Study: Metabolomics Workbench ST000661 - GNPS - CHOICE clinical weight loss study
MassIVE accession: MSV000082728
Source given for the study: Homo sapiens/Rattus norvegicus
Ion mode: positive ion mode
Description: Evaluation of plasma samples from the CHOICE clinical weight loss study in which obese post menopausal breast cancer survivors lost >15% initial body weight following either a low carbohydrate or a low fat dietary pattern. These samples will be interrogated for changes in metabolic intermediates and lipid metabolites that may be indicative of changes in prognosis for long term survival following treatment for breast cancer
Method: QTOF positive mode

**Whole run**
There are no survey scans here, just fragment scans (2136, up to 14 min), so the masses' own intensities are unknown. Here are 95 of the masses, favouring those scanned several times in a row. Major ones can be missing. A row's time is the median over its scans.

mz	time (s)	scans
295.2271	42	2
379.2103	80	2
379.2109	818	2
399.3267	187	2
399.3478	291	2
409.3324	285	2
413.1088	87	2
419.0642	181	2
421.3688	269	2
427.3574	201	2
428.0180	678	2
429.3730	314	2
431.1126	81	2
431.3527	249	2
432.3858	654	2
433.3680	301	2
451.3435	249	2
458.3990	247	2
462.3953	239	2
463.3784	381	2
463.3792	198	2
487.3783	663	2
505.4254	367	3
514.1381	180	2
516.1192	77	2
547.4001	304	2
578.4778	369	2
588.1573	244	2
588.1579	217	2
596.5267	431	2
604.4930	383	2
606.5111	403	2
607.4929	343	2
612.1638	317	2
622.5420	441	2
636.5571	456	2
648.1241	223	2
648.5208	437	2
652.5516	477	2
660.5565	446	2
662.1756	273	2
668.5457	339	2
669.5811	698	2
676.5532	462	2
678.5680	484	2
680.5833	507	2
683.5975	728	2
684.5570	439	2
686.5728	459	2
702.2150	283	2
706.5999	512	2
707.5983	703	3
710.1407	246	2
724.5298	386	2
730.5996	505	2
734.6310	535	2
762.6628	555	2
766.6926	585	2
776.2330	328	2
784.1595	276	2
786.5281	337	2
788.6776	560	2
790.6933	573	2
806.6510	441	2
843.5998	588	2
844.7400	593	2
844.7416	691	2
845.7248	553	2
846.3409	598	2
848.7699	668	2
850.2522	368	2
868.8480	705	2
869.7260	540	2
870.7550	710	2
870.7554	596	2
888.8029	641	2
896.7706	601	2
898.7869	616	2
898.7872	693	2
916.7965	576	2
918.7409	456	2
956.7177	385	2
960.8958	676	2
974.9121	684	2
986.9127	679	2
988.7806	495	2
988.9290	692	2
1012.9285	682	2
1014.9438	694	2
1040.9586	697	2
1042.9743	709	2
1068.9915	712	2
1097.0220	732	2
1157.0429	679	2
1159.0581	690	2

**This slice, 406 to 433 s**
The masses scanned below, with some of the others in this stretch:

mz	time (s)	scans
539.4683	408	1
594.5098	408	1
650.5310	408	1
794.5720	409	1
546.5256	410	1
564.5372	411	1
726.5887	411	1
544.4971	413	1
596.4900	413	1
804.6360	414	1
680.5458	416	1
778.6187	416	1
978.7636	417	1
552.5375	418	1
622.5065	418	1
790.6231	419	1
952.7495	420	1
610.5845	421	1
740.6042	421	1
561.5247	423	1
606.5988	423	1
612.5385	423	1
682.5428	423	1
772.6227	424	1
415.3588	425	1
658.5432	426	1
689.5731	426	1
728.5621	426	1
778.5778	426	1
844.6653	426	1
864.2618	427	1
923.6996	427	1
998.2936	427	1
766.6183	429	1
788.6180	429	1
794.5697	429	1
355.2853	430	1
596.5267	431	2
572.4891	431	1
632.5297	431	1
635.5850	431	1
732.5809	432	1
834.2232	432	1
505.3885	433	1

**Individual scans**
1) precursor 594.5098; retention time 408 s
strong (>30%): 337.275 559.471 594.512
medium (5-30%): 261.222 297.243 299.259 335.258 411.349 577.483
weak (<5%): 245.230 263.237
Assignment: [M+NH4]+ of DG 33:3, C36H64O5 (rule-based lipid annotation).
Peak assignments: 261.222 = C18H29O+ | 297.243 = C18H33O3+ | 299.259 = C18H35O3+ | 335.258 = C21H35O3+ | 337.275 = C21H37O3+ | 411.349 = C25H47O4+ loss of C11H21NO | 559.471 = C36H63O4+ loss of H2O + NH3 | 577.483 = C36H65O5+ loss of NH3 | 594.512 = C36H68NO5+ (precursor)

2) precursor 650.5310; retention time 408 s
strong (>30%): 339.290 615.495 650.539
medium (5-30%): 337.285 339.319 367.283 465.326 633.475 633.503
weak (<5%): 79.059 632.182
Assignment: Neutral losses: NH3 to 633.503, H2O + NH3 to 615.495. No confident formula. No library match.

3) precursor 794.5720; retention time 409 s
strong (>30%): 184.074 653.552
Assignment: Best ion formula, uncertain: C45H81NO8P+. Estimated probability 0.82. Likely class: Glycerophospholipids.
Peak assignments: 184.074 = C5H15NO4P+ | 653.552 = C43H73O4+ loss of C2H8NO4P

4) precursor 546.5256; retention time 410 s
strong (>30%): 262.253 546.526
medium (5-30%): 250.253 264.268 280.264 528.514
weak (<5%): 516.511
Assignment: Ion formula C36H68NO2+; adduct and structure open. Estimated probability 1.00.
Peak assignments: 250.253 = C17H32N+ | 262.253 = C18H32N+ | 264.268 = C18H34N+ | 280.264 = C18H34NO+ | 528.514 = C36H66NO+ loss of H2O | 546.526 = C36H68NO2+ (precursor)

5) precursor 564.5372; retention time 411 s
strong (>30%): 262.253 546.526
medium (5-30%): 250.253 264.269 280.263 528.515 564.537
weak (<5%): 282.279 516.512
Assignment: Tentatively the lipid Cer 36:2;O2 (C36H69NO3, [M+H]+). Estimated probability 0.58.
Peak assignments: 250.253 = C17H32N+ | 262.253 = C18H32N+ | 264.269 = C18H34N+ | 280.263 = C18H34NO+ | 528.515 = C36H66NO+ loss of 2 H2O | 546.526 = C36H68NO2+ loss of H2O | 564.537 = C36H70NO3+ (precursor)

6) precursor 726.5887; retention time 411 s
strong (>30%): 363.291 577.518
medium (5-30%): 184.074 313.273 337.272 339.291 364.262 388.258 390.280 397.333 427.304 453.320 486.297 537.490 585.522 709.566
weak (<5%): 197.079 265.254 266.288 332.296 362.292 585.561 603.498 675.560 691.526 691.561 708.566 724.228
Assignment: Best ion formula, uncertain: C42H80NO8+. Estimated probability 0.58.
Peak assignments: 313.273 = C19H37O3+ | 339.291 = C21H39O3+ | 363.291 = C23H39O3+ | 390.280 = C27H36NO+ | 397.333 = C24H45O4+ | 427.304 = C24H43O6+ | 453.320 = C26H45O6+ | 537.490 = C34H65O4+ loss of C8H15NO4 | 577.518 = C37H69O4+ loss of C5H11NO4 | 585.522 = C39H69O3+ | 709.566 = C42H77O8+ loss of NH3

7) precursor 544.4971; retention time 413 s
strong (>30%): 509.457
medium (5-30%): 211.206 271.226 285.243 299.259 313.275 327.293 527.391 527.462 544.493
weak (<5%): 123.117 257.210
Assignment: Fragments are those of a diacylglycerol. Mass fits DG 29:0, C32H62O5, as [M+NH4]+.
Peak assignments: 211.206 = C14H27O+ | 271.226 = C16H31O3+ | 285.243 = C17H33O3+ | 299.259 = C18H35O3+ | 313.275 = C19H37O3+ | 509.457 = C32H61O4+ loss of H2O + NH3 | 544.493 = C32H66NO5+ (precursor)

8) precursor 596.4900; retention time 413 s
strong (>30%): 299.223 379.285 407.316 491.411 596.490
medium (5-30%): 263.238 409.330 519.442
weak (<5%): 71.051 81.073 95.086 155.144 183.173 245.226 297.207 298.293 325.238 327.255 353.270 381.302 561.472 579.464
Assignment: Lipid: TG 32:2 (C35H62O6, [M+NH4]+).
Peak assignments: 155.144 = C10H19O+ | 245.226 = C18H29+ | 263.238 = C18H31O+ | 297.207 = C17H29O4+ | 299.223 = C17H31O4+ | 379.285 = C23H39O4+ | 381.302 = C23H41O4+ | 407.316 = C25H43O4+ loss of C10H23NO2 | 409.330 = C25H45O4+ loss of C10H21NO2 | 491.411 = C31H55O4+ loss of C4H11NO2 | 519.442 = C33H59O4+ loss of C2H7NO2 | 579.464 = C35H63O6+ loss of NH3 | 596.490 = C35H66NO6+ (precursor)

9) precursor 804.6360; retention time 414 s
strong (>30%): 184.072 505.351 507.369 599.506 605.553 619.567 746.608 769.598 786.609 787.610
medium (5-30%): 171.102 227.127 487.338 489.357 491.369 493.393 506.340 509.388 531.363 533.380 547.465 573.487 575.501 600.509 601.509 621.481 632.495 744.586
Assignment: Neutral losses: NH3 to 787.610, H2O + NH3 to 769.598. Fragments with one fitting formula: 171.102 C9H15O3+. No confident formula. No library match.

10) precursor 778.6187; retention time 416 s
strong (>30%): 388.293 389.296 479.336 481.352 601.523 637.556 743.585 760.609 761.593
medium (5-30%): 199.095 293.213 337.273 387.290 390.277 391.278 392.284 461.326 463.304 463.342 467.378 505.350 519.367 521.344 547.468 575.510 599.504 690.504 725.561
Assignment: Neutral losses: NH3 to 761.593, H2O to 760.609, H2O + NH3 to 743.585. No confident formula. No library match.

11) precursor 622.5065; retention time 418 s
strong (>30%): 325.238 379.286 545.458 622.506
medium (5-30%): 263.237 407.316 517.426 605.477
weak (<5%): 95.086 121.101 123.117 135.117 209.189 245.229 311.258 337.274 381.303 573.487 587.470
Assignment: Best ion formula, uncertain: C37H68NO6+.
Peak assignments: 263.237 = C18H31O+ | 311.258 = C19H35O3+ | 325.238 = C19H33O4+ | 337.274 = C21H37O3+ | 379.286 = C23H39O4+ | 407.316 = C25H43O4+ | 517.426 = C33H57O4+ loss of C4H11NO2 | 545.458 = C35H61O4+ loss of C2H7NO2 | 587.470 = C37H63O5+ loss of H2O + NH3 | 605.477 = C37H65O6+ loss of NH3 | 622.506 = C37H68NO6+ (precursor)

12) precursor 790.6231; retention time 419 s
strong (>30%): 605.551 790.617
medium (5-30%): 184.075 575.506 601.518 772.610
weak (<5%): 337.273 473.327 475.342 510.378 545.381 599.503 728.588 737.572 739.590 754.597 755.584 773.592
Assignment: Best ion formula, uncertain: C47H84NO8+.
Peak assignments: 575.506 = C37H67O4+ | 601.518 = C39H69O4+ loss of C8H15NO4 | 605.551 = C39H73O4+ loss of C8H11NO4 | 755.584 = C47H79O7+ loss of H2O + NH3 | 772.610 = C47H82NO7+ loss of H2O | 790.617 = C47H84NO8+ (precursor)

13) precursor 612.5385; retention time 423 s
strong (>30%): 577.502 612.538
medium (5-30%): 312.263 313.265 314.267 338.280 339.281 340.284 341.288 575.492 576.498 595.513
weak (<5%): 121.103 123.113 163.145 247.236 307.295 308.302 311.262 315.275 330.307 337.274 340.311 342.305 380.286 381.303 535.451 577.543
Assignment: Neutral losses: NH3 to 595.513, H2O + NH3 to 577.502. No confident formula. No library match.

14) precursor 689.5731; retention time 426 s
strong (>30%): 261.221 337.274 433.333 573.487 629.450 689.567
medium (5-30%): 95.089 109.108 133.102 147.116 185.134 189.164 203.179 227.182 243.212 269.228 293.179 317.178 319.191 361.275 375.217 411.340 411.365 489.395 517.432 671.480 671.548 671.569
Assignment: Fragments with one fitting formula: 133.102 C10H13+. No confident formula. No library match.

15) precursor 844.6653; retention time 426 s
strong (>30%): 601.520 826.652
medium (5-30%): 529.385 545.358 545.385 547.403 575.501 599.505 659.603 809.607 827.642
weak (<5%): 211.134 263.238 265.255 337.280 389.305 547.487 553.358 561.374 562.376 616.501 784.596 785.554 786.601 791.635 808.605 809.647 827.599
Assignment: Neutral losses: NH3 to 827.642, H2O to 826.652. No confident formula. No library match.

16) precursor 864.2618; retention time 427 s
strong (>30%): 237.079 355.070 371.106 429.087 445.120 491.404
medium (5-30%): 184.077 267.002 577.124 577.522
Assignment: Likely siloxane background ion. Estimated probability 0.95.

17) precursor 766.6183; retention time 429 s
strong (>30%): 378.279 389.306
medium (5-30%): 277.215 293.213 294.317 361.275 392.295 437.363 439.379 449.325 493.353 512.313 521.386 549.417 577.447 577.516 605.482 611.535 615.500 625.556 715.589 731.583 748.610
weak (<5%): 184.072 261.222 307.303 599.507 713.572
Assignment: Neutral losses: H2O to 748.610, H2O + NH3 to 731.583. No confident formula. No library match.

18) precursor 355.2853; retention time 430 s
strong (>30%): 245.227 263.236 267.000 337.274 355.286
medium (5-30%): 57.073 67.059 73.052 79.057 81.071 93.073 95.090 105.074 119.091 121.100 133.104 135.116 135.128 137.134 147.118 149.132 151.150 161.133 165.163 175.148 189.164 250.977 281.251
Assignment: Neutral losses: H2O to 337.274. Formula candidates: C21H39O4+ 0.93. Top candidate: [M+H]+ of C21H38O4. If C21H39O4+: peaks explained: 337.274 C21H37O3+, 263.236 C18H31O+, 245.227 C18H29+, 189.164 C14H21+, 175.148 C13H19+, 165.163 C12H21+, 161.133 C12H17+, 147.118 C11H15+. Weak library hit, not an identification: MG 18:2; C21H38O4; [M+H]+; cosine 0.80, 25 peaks.

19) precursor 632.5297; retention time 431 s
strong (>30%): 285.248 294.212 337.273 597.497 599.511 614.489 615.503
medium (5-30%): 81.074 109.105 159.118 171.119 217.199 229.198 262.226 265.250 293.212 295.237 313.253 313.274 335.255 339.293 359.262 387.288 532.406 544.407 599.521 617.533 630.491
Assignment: Neutral losses: NH3 to 615.503. Fragments with one fitting formula: 159.118 C12H15+. No confident formula. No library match.

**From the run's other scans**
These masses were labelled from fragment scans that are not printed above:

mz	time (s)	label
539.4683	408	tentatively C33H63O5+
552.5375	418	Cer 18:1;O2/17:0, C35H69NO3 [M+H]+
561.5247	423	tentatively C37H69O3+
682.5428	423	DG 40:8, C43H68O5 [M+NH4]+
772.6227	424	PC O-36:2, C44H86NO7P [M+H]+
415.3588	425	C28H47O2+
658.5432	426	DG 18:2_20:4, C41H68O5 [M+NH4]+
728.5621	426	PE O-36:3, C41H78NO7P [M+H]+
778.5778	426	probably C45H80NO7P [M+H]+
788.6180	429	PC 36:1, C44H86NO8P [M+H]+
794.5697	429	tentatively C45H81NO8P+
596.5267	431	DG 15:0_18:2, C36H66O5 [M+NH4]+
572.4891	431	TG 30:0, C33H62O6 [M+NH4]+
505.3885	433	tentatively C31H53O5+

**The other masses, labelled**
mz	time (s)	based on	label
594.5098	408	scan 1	DG 33:3, C36H64O5 [M+NH4]+
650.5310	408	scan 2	unknown
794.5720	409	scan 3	tentatively C45H81NO8P+
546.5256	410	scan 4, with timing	probably [M+H-H2O]+ of the molecule that gives 564.5372 (tentatively Cer 36:2;O2)
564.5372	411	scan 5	tentatively Cer 36:2;O2, C36H69NO3 [M+H]+
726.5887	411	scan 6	tentatively C42H80NO8+
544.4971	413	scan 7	DG 29:0, C32H62O5 [M+NH4]+
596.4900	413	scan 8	TG 32:2, C35H62O6 [M+NH4]+
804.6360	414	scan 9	unknown
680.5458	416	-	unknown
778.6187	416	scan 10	unknown
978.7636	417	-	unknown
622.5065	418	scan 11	tentatively C37H68NO6+
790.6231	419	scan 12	tentatively C47H84NO8+
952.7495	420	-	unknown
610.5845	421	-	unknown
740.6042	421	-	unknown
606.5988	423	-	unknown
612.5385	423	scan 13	unknown
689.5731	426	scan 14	unknown
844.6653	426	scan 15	unknown
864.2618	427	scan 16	probably a siloxane background ion
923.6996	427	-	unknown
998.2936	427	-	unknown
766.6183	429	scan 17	unknown
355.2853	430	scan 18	unknown
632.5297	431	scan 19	unknown
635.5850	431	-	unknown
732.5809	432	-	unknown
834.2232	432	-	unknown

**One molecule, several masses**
- At 411 s, 2 masses probably come from one molecule, tentatively Cer 36:2;O2 (C36H69NO3): 564.5372 [M+H]+ and 546.5256 [M+H-H2O]+.